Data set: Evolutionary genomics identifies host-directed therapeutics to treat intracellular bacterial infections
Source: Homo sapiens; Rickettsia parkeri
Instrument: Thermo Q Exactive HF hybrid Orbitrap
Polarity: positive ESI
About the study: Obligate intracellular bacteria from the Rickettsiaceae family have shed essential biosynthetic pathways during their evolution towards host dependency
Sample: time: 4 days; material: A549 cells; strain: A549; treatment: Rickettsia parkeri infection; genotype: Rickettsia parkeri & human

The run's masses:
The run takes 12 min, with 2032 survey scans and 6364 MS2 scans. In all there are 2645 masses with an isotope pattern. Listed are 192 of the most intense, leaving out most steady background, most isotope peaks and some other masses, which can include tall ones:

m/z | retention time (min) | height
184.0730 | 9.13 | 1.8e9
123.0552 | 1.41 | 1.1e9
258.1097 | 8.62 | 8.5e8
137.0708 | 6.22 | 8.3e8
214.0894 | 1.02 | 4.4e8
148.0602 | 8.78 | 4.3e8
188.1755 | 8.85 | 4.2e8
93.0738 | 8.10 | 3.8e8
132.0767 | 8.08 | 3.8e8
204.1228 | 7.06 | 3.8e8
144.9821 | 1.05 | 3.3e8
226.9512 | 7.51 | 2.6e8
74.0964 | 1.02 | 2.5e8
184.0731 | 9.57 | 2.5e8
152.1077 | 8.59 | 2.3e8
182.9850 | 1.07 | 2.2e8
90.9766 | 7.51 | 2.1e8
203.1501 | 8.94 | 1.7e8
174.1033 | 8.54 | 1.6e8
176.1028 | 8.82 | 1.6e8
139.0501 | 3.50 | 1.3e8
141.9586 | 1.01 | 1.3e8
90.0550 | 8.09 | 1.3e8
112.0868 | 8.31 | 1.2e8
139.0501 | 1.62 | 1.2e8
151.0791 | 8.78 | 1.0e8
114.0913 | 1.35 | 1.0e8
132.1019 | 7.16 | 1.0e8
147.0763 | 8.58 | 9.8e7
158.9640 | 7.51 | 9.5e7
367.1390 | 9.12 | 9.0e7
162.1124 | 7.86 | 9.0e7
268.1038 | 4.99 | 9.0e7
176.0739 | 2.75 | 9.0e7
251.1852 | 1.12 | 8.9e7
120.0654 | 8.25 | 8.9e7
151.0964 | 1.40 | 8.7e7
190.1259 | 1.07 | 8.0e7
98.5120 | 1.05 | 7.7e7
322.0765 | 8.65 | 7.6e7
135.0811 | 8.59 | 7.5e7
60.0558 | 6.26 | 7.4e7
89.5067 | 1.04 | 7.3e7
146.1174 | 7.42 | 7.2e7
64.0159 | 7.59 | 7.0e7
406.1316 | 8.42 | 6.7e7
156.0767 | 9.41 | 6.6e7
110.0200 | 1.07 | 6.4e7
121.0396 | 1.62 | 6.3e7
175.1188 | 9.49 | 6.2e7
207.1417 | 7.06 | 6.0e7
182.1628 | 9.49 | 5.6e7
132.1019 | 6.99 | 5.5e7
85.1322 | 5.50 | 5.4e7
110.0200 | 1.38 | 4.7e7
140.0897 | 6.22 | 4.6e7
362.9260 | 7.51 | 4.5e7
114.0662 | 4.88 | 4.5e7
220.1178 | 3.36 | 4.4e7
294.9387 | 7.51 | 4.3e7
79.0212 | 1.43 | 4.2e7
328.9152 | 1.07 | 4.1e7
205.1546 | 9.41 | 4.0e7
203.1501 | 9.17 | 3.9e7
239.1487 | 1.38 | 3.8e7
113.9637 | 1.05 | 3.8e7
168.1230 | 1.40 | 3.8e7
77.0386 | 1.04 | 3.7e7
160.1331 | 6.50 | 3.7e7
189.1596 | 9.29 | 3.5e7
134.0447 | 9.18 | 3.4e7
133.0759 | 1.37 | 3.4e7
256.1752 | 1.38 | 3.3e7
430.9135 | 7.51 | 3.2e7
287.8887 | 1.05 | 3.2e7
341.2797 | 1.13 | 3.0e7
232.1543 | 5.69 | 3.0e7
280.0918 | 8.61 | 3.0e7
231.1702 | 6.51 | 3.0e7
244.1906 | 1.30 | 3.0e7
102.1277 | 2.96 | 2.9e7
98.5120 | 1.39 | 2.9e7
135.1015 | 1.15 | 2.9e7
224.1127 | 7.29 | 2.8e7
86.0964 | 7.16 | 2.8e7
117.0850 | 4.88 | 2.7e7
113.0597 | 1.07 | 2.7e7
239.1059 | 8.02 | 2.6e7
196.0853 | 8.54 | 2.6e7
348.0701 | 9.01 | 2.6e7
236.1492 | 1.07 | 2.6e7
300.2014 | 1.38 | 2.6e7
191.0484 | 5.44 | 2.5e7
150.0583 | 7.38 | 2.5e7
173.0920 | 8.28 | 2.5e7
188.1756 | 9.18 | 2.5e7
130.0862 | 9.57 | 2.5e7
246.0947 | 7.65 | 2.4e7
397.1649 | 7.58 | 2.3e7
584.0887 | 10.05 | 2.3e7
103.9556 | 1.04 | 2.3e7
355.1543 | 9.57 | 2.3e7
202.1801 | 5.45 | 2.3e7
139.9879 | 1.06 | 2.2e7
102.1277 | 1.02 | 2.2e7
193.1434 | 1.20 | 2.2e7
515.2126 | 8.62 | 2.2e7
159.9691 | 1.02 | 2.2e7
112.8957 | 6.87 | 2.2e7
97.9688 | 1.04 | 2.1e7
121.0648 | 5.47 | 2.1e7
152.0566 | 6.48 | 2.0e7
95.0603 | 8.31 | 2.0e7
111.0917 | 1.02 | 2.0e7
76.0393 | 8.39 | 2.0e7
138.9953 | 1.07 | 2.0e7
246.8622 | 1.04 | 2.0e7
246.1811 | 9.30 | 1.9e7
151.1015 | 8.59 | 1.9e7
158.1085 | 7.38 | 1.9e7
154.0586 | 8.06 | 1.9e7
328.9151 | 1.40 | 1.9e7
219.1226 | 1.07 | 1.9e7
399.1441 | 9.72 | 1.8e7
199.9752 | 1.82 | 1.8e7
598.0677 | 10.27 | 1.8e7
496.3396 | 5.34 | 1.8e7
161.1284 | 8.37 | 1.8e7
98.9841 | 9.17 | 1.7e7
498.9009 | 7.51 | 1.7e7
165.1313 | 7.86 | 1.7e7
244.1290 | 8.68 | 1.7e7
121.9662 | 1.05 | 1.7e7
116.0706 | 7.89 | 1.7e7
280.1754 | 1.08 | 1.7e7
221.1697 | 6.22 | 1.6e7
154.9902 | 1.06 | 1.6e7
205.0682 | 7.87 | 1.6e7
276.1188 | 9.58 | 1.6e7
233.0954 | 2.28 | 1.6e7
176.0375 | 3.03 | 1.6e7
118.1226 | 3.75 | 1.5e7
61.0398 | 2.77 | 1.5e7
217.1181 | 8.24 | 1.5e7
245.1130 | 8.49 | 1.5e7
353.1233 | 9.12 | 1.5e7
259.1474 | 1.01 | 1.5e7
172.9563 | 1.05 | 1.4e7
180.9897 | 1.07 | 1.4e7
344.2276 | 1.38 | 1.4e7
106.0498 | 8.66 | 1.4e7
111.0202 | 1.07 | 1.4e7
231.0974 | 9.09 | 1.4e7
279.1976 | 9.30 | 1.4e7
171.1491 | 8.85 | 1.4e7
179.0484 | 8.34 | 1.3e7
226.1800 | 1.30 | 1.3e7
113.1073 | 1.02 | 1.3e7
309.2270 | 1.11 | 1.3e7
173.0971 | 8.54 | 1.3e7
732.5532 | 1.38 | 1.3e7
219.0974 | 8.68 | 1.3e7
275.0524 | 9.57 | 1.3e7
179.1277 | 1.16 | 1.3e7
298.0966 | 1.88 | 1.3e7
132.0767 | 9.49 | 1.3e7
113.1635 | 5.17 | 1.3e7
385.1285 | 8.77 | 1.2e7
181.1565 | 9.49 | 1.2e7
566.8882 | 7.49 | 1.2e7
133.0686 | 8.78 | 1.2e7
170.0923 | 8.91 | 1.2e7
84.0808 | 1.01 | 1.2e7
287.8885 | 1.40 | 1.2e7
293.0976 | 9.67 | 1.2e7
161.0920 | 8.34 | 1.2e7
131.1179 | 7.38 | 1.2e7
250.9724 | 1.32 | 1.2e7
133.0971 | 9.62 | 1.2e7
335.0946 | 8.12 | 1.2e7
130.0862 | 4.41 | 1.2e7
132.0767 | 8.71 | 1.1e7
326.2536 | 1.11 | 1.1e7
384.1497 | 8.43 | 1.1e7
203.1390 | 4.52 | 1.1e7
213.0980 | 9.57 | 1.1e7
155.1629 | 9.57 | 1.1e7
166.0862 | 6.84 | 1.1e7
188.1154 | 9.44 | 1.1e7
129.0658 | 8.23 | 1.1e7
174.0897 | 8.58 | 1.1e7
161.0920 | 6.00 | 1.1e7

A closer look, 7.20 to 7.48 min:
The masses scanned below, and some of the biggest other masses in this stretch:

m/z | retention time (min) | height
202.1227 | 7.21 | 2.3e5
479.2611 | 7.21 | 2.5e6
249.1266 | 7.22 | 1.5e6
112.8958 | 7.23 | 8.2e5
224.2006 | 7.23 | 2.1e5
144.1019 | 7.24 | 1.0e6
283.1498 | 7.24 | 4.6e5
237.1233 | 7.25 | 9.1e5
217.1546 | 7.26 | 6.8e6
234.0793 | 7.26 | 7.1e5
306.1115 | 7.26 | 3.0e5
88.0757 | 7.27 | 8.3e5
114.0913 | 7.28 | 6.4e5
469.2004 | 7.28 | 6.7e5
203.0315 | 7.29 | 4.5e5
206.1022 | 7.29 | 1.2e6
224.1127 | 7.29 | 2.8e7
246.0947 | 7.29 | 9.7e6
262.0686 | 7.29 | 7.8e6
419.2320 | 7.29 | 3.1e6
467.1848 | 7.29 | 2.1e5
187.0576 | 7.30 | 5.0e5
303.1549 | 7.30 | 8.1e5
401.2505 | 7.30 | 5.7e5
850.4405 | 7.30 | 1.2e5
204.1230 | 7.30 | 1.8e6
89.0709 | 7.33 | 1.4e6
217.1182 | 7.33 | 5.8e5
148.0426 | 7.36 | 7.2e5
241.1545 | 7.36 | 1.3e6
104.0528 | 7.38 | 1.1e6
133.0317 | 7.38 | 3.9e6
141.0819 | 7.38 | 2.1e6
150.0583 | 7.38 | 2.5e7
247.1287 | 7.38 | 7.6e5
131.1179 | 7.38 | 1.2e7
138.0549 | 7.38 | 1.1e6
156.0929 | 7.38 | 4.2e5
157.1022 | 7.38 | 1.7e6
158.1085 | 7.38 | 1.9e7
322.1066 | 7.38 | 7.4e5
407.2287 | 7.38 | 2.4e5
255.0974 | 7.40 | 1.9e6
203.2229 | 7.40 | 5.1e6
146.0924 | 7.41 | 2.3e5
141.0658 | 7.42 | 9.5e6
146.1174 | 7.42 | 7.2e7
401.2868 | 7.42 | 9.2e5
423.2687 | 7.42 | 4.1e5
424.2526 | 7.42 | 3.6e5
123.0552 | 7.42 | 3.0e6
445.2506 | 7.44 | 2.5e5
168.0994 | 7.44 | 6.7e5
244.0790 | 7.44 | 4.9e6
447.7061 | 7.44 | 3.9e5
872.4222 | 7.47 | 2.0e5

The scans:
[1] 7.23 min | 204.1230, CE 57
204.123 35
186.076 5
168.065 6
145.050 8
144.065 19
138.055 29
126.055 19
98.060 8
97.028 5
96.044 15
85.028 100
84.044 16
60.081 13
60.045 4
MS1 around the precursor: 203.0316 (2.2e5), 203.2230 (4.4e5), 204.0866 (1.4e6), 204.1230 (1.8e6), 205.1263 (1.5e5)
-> The ion is C9H18NO4+.
Peak assignments: 60.045 C2H6NO+; 60.081 C3H10N+; 84.044 C4H6NO+; 85.028 C4H5O2+; 96.044 C5H6NO+; 97.028 C5H5O2+; 98.060 C5H8NO+; 126.055 C6H8NO2+; 138.055 C7H8NO2+; 144.065 C6H10NO3+ loss of C3H8O; 145.050 C6H9O4+ loss of C3H9N; 204.123 precursor

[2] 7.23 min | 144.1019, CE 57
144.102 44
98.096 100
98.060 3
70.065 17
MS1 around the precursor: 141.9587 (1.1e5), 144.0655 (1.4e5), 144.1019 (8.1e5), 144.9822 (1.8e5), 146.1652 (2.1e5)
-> The ion is C7H14NO2+.
Peak assignments: 70.065 C4H8N+ loss of C3H6O2; 98.096 C6H12N+ loss of CH2O2; 144.102 precursor

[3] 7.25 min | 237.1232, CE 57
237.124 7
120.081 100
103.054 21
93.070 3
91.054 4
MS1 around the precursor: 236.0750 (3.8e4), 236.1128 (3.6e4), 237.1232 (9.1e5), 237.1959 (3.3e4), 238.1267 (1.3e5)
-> Likely formula C12H16N2O3 ([M+H]+, ion C12H17N2O3+).
Peak assignments: 103.054 C8H7+; 120.081 C8H10N+; 237.124 precursor

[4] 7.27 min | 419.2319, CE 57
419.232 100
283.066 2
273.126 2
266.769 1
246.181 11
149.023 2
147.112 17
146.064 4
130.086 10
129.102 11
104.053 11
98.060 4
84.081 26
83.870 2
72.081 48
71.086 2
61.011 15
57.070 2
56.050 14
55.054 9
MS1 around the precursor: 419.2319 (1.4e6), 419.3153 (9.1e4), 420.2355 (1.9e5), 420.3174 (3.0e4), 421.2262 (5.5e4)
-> Likely formula C18H34N4O5S ([M+H]+, ion C18H35N4O5S+).
Ranked candidates for C18H34N4O5S [M+H]+: CSCCC(NC(C)=O)C(=O)NC(C(=O)NC(CCCCN)C(=O)O)C(C)C (in silico) (0.22); none of these (0.78)
Peak assignments: 55.054 C4H7+; 56.050 C3H6N+; 57.070 C4H9+; 61.011 C2H5S+; 71.086 C5H11+; 72.081 C4H10N+; 84.081 C5H10N+; 98.060 C5H8NO+; 104.053 C4H10NS+; 129.102 C6H13N2O+; 130.086 C6H12NO2+; 146.064 C6H12NOS+; 147.112 C6H15N2O2+; 149.023 C8H5O3+; 246.181 C11H24N3O3+; 419.232 precursor

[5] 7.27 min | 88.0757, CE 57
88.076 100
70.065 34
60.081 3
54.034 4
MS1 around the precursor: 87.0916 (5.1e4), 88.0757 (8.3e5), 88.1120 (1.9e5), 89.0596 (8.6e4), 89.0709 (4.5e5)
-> Likely formula C4H9NO ([M+H]+, ion C4H10NO+).
Ranked candidates for C4H9NO [M+H]+: Isobutyramide, CC(C)C(N)=O (0.08); 2-(1-Aziridinyl)ethanol, OCCN1CC1 (0.05); pyrrolidin-3-ol, OC1CCNC1 (0.03); none of these (0.84)
Peak assignments: 54.034 C3H4N+; 60.081 C3H10N+ loss of CO; 70.065 C4H8N+ loss of H2O; 88.076 precursor

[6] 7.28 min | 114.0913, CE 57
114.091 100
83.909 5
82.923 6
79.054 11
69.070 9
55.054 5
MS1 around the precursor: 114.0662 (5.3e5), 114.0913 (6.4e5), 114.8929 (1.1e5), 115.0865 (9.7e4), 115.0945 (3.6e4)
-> The ion is C6H12NO+.
Peak assignments: 55.054 C4H7+ loss of C2H5NO; 69.070 C5H9+ loss of CH3NO; 79.054 C6H7+ loss of H2O + NH3; 114.091 precursor

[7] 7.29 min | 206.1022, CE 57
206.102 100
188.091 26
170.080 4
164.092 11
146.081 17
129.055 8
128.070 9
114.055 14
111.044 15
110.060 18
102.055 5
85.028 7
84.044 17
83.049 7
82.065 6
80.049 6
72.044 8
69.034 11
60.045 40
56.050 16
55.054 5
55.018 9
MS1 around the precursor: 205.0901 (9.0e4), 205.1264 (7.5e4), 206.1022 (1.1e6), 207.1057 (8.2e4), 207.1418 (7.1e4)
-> The ion is C8H16NO5+.
Peak assignments: 55.018 C3H3O+; 55.054 C4H7+; 56.050 C3H6N+; 60.045 C2H6NO+; 69.034 C4H5O+; 72.044 C3H6NO+; 80.049 C5H6N+; 82.065 C5H8N+; 83.049 C5H7O+; 84.044 C4H6NO+; 85.028 C4H5O2+; 102.055 C4H8NO2+; 110.060 C6H8NO+; 111.044 C6H7O2+; 114.055 C5H8NO2+ loss of C3H8O3; 128.070 C6H10NO2+ loss of C2H6O3; 129.055 C6H9O3+ loss of C2H7NO2; 146.081 C6H12NO3+ loss of C2H4O2; 164.092 C6H14NO4+ loss of C2H2O; 188.091 C8H14NO4+ loss of H2O; 206.102 precursor

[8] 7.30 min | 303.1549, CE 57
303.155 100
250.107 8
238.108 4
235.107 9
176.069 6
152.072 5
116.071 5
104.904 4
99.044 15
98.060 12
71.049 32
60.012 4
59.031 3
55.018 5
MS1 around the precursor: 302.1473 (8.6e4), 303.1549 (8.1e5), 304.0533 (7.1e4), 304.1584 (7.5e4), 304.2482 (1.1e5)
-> Tentatively Mycosporine glutaminol, COC1=C(NC(CO)CCC(N)=O)CC(O)(CO)CC1=O or a related isomer (C13H22N2O6, [M+H]+).
Peak assignments: 55.018 C3H3O+; 71.049 C4H7O+; 98.060 C5H8NO+; 99.044 C5H7O2+; 116.071 C5H10NO2+; 152.072 C8H10NO2+; 235.107 C12H15N2O3+; 238.108 C12H16NO4+; 250.107 C13H16NO4+ loss of 2 H2O + NH3; 303.155 precursor

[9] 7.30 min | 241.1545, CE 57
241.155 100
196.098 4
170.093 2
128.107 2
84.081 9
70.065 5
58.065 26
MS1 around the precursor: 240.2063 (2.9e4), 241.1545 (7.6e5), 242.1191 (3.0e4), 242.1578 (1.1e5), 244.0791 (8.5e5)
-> The ion is C12H21N2O3+.
Peak assignments: 58.065 C3H8N+; 70.065 C4H8N+; 84.081 C5H10N+; 128.107 C7H14NO+; 241.155 precursor

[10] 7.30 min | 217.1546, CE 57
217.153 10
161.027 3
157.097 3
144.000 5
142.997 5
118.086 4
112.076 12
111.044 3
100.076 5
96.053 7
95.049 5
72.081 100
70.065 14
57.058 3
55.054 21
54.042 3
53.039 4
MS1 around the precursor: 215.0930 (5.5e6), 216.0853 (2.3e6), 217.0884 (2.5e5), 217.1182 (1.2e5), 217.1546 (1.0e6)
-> Likely formula C10H20N2O3 ([M+H]+, ion C10H21N2O3+).
Peak assignments: 55.054 C4H7+; 70.065 C4H8N+; 72.081 C4H10N+; 95.049 C6H7O+; 100.076 C5H10NO+; 112.076 C6H10NO+; 217.153 precursor

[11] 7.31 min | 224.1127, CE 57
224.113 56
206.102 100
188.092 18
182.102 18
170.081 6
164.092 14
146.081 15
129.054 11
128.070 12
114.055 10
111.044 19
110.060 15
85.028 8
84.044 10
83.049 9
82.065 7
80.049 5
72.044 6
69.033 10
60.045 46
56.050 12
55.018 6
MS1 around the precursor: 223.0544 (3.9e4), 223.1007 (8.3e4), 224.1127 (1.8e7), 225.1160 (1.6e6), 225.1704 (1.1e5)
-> Likely formula C8H17NO6 ([M+H]+, ion C8H18NO6+).
Ranked candidates for C8H17NO6 [M+H]+: N-(1,3,4,5,6-pentahydroxyhexan-2-yl)acetamide, CC(=O)NC(CO)C(O)C(O)C(O)CO (0.45); N-[(2S,3R,4R,5R)-2,3,4,5,6-pentahydroxyhexyl]acetamide, CC(=O)NCC(O)C(O)C(O)C(O)CO (0.10); CC(=O)NC(CO)C(O)C(CO)OCO (0.04); none of these (0.41)
Peak assignments: 55.018 C3H3O+; 56.050 C3H6N+; 60.045 C2H6NO+; 69.033 C4H5O+; 72.044 C3H6NO+; 80.049 C5H6N+; 82.065 C5H8N+; 83.049 C5H7O+; 84.044 C4H6NO+; 85.028 C4H5O2+; 110.060 C6H8NO+; 111.044 C6H7O2+; 114.055 C5H8NO2+; 128.070 C6H10NO2+; 129.054 C6H9O3+; 146.081 C6H12NO3+ loss of C2H6O3; 164.092 C6H14NO4+ loss of C2H4O2; 170.081 C8H12NO3+ loss of 3 H2O; 182.102 C6H16NO5+ loss of C2H2O; 188.092 C8H14NO4+ loss of 2 H2O; 206.102 C8H16NO5+ loss of H2O; 224.113 precursor

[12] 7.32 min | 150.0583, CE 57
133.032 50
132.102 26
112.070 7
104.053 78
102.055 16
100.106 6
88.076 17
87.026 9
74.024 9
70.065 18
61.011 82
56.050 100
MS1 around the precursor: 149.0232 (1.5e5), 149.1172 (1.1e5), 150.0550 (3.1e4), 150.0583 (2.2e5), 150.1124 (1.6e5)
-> C5H11NO2S, seen as [M+H]+. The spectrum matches Methionine, CSCCC(N)C(=O)O (MSI level 2).
Peak assignments: 56.050 C3H6N+ loss of C2H6O2S; 61.011 C2H5S+ loss of C3H7NO2; 70.065 C4H8N+ loss of CH4O2S; 87.026 C4H7S+ loss of CH5NO2; 102.055 C4H8NO2+ loss of CH4S; 104.053 C4H10NS+ loss of CH2O2; 133.032 C5H9O2S+ loss of NH3

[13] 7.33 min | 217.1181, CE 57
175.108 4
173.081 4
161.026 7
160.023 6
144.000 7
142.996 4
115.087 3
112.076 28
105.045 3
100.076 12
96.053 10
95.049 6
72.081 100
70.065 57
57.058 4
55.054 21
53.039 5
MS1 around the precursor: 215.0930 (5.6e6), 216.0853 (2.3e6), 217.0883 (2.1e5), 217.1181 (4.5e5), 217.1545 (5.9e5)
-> Likely formula C9H16N2O4 ([M+H]+, ion C9H17N2O4+). Likely class: Carboxylic acids and derivatives.
Ranked candidates for C9H16N2O4 [M+H]+: 2,5-Bis(acetylamino)pentanoic acid, CC(=O)NCCCC(NC(C)=O)C(=O)O (0.30); 2-[(2-acetamidoacetyl)amino]-3-methylbutanoic acid, CC(=O)NCC(=O)NC(C(=O)O)C(C)C (0.05); none of these (0.65)
Peak assignments: 53.039 C4H5+; 55.054 C4H7+; 70.065 C4H8N+; 72.081 C4H10N+; 95.049 C6H7O+; 100.076 C5H10NO+; 112.076 C6H10NO+; 173.081 C8H13O4+ loss of CH4N2

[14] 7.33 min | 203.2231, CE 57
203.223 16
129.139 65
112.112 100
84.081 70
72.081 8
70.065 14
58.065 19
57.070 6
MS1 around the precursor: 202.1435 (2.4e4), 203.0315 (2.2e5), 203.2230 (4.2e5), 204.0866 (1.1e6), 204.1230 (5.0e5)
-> [M+H]+ of Spermine (C10H26N4); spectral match. NCCCNCCCCNCCCN A positional isomer or stereoisomer could give the same spectrum.
Peak assignments: 58.065 C3H8N+; 70.065 C4H8N+; 72.081 C4H10N+; 84.081 C5H10N+; 129.139 C7H17N2+ (*CCCCNCCCN); 203.223 precursor

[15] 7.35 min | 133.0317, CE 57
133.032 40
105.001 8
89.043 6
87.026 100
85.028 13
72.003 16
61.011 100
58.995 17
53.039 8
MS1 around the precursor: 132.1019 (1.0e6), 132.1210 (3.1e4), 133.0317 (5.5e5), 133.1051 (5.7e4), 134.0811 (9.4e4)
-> Comes out with scan 12, and together they fit one molecule, C5H11NO2S, as [M+H]+ there and [M+H-NH3]+ here. The ion is then C5H9O2S+.
Peak assignments: 53.039 C4H5+ loss of CH4O2S; 58.995 C2H3S+ loss of C3H6O2; 61.011 C2H5S+ loss of C3H4O2; 85.028 C4H5O2+ loss of CH4S; 87.026 C4H7S+ loss of CH2O2; 89.043 C4H9S+ loss of CO2; 105.001 C3H5O2S+ loss of C2H4; 133.032 precursor

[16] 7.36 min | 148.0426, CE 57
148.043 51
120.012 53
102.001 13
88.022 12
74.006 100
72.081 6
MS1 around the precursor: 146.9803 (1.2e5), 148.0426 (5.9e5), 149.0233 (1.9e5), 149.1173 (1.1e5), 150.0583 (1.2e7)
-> The ion is C5H10NO2S+.
Peak assignments: 72.081 C4H10N+ loss of CO2S; 74.006 C2H4NS+ loss of C3H6O2; 88.022 C3H6NS+ loss of C2H4O2; 102.001 C3H4NOS+ loss of C2H6O; 120.012 C3H6NO2S+ loss of C2H4; 148.043 precursor

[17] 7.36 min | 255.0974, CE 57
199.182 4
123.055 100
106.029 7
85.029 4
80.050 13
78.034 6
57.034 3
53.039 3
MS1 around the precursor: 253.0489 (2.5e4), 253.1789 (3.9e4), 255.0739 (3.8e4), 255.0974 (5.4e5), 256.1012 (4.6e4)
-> [M]+, C11H15N2O5, NC(=O)c1ccc[n+](C2OC(CO)C(O)C2O)c1, Nicotinamide riboside [level 2] No standard was run, so an isomer is possible.
Peak assignments: 57.034 C3H5O+; 78.034 C5H4N+; 80.050 C5H6N+; 85.029 C4H5O2+; 106.029 C6H4NO+; 123.055 C6H7N2O+

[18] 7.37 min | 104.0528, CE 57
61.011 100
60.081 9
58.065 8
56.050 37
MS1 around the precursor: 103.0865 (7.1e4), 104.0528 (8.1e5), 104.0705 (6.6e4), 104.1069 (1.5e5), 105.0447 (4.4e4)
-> The ion is C4H10NS+. May be an in-source fragment.
Peak assignments: 56.050 C3H6N+ loss of CH4S; 58.065 C3H8N+ loss of CH2S; 60.081 C3H10N+ loss of CS; 61.011 C2H5S+ loss of C2H5N

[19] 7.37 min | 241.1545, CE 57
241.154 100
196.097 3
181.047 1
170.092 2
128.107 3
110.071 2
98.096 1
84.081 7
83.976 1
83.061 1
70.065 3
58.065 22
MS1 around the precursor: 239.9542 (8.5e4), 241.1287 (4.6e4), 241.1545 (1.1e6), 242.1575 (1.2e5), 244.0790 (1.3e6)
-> The ion is C12H21N2O3+.
Peak assignments: 58.065 C3H8N+; 70.065 C4H8N+; 83.061 C4H7N2+; 84.081 C5H10N+; 98.096 C6H12N+; 128.107 C7H14NO+; 196.097 C10H14NO3+ loss of C2H7N; 241.154 precursor

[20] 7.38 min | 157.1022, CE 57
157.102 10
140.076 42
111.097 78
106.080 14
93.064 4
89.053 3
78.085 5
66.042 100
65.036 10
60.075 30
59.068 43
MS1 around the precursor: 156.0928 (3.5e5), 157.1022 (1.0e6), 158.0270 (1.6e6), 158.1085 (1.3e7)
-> Neutral losses: NH3 to 140.076, CH2O2 to 111.097. No formula scored well. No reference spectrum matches.

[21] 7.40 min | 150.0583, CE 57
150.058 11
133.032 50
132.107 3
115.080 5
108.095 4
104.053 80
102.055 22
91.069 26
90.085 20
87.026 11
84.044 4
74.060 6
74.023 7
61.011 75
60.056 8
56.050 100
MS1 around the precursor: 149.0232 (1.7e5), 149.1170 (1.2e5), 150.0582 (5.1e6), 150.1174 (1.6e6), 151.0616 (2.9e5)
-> Methionine, C5H11NO2S, [M+H]+, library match (level 2). SMILES C(CSC)C(N)C(=O)O.
Peak assignments: 56.050 C3H6N+ loss of C2H6O2S; 61.011 C2H5S+ loss of C3H7NO2; 74.023 C2H4NO2+ loss of C3H8S; 74.060 C3H8NO+ loss of C2H4OS; 84.044 C4H6NO+; 87.026 C4H7S+ loss of CH5NO2; 102.055 C4H8NO2+ loss of CH4S; 104.053 C4H10NS+ loss of CH2O2; 133.032 C5H9O2S+ loss of NH3; 150.058 precursor

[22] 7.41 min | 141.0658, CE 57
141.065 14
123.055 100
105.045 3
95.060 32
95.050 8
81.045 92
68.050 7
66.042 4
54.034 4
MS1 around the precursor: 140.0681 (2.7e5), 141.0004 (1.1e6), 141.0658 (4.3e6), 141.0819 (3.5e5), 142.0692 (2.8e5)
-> [M+H]+ of C6H8N2O2; best candidate, uncertain: imidazole propionate, O=C(O)CCc1c[nH]cn1.
Ranked candidates for C6H8N2O2 [M+H]+: imidazole propionate, O=C(O)CCc1c[nH]cn1 (0.53); 2-(1,2-dihydropyrazin-2-yl)acetic acid, O=C(O)CC1C=NC=CN1 (0.05); none of these (0.42)
Peak assignments: 68.050 C4H6N+ loss of C2H3NO2; 81.045 C4H5N2+ loss of C2H4O2; 95.060 C5H7N2+ loss of CH2O2; 123.055 C6H7N2O+ loss of H2O; 141.065 precursor

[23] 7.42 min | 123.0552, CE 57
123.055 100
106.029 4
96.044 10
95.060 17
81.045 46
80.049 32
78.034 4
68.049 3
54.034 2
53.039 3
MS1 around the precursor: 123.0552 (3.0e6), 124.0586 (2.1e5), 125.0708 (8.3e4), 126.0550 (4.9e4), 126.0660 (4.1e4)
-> The ion is C6H7N2O+.
Peak assignments: 53.039 C4H5+ loss of C2H2N2O; 68.049 C4H6N+ loss of C2HNO; 78.034 C5H4N+ loss of CH3NO; 80.049 C5H6N+ loss of HNCO; 81.045 C4H5N2+ loss of C2H2O; 95.060 C5H7N2+ loss of CO; 96.044 C5H6NO+ loss of HCN; 106.029 C6H4NO+ loss of NH3; 123.055 precursor

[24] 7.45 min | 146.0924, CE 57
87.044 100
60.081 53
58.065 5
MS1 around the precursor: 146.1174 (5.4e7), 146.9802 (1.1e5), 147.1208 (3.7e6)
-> The ion is C5H12N3O2+.
Ranked candidates for C5H11N3O2 [M+H]+: 4-guanidinobutanoic acid, NC(N)=NCCCC(=O)O (0.26); none of these (0.74)
Peak assignments: 58.065 C3H8N+ loss of C2H4N2O2; 60.081 C3H10N+ loss of C2H2N2O2; 87.044 C4H7O2+ loss of CH5N3

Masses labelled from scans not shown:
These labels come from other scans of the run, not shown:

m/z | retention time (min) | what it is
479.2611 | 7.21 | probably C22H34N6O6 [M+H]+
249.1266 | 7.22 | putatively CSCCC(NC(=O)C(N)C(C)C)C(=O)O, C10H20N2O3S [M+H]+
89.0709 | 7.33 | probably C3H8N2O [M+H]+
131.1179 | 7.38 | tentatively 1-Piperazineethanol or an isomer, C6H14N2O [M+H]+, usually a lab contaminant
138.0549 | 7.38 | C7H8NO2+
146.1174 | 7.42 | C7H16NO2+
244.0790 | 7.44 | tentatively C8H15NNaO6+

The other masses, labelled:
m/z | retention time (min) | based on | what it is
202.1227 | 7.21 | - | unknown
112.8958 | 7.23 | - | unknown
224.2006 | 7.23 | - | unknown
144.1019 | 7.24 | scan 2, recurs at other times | C7H14NO2+ (perhaps background, or a peak's tail)
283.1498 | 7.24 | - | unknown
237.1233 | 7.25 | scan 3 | probably C12H16N2O3 [M+H]+
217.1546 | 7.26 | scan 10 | probably C10H20N2O3 [M+H]+
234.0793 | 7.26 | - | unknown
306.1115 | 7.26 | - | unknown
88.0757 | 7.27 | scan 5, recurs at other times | probably C4H9NO [M+H]+ (perhaps background, or a peak's tail)
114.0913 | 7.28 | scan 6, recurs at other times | C6H12NO+ (perhaps background, or a peak's tail)
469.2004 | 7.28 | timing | probably [2M+Na]+ of the molecule that gives 224.1127 (C8H17NO6)
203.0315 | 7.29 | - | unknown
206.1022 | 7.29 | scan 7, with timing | probably [M+H-H2O]+ of the molecule that gives 224.1127 (C8H17NO6)
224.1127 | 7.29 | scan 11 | probably C8H17NO6 [M+H]+
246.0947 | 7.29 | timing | probably [M+Na]+ of the molecule that gives 224.1127 (C8H17NO6)
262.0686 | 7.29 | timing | probably [M+K]+ of the molecule that gives 224.1127 (C8H17NO6)
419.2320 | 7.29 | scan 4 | probably C18H34N4O5S [M+H]+
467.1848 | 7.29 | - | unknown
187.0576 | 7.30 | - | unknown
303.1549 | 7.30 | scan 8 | tentatively Mycosporine glutaminol or an isomer, C13H22N2O6 [M+H]+
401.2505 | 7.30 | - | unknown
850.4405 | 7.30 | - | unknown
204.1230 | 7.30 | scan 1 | C9H18NO4+
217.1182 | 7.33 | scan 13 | probably C9H16N2O4 [M+H]+
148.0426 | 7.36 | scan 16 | C5H10NO2S+
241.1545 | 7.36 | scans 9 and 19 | C12H21N2O3+
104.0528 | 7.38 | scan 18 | C4H10NS+
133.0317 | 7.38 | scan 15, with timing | probably [M+H-NH3]+ of the molecule that gives 150.0583 (putatively Methionine)
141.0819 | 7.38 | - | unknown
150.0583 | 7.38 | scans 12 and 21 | putatively Methionine, C5H11NO2S [M+H]+
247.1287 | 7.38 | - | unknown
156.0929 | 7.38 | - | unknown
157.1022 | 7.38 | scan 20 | unknown
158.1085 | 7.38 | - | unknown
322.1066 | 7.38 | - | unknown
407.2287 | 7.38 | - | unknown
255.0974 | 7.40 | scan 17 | putatively Nicotinamide riboside, C11H15N2O5 [M]+
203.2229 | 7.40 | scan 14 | putatively Spermine, C10H26N4 [M+H]+
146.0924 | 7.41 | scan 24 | C5H12N3O2+
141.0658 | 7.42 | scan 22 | tentatively imidazole propionate, C6H8N2O2 [M+H]+
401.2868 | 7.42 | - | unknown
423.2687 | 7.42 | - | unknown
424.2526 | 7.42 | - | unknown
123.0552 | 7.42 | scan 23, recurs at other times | C6H7N2O+ (perhaps background, or a peak's tail)
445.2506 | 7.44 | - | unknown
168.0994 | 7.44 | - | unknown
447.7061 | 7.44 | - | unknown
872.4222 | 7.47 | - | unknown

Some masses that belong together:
- At 7.29 min, 5 masses probably come from one molecule, C8H17NO6: 224.1127 [M+H]+, 246.0947 [M+Na]+, 262.0686 [M+K]+, 206.1022 [M+H-H2O]+ and 469.2004 [2M+Na]+.
- At 7.38 min, 2 masses probably come from one molecule, putatively Methionine (C5H11NO2S): 150.0583 [M+H]+ and 133.0317 [M+H-NH3]+.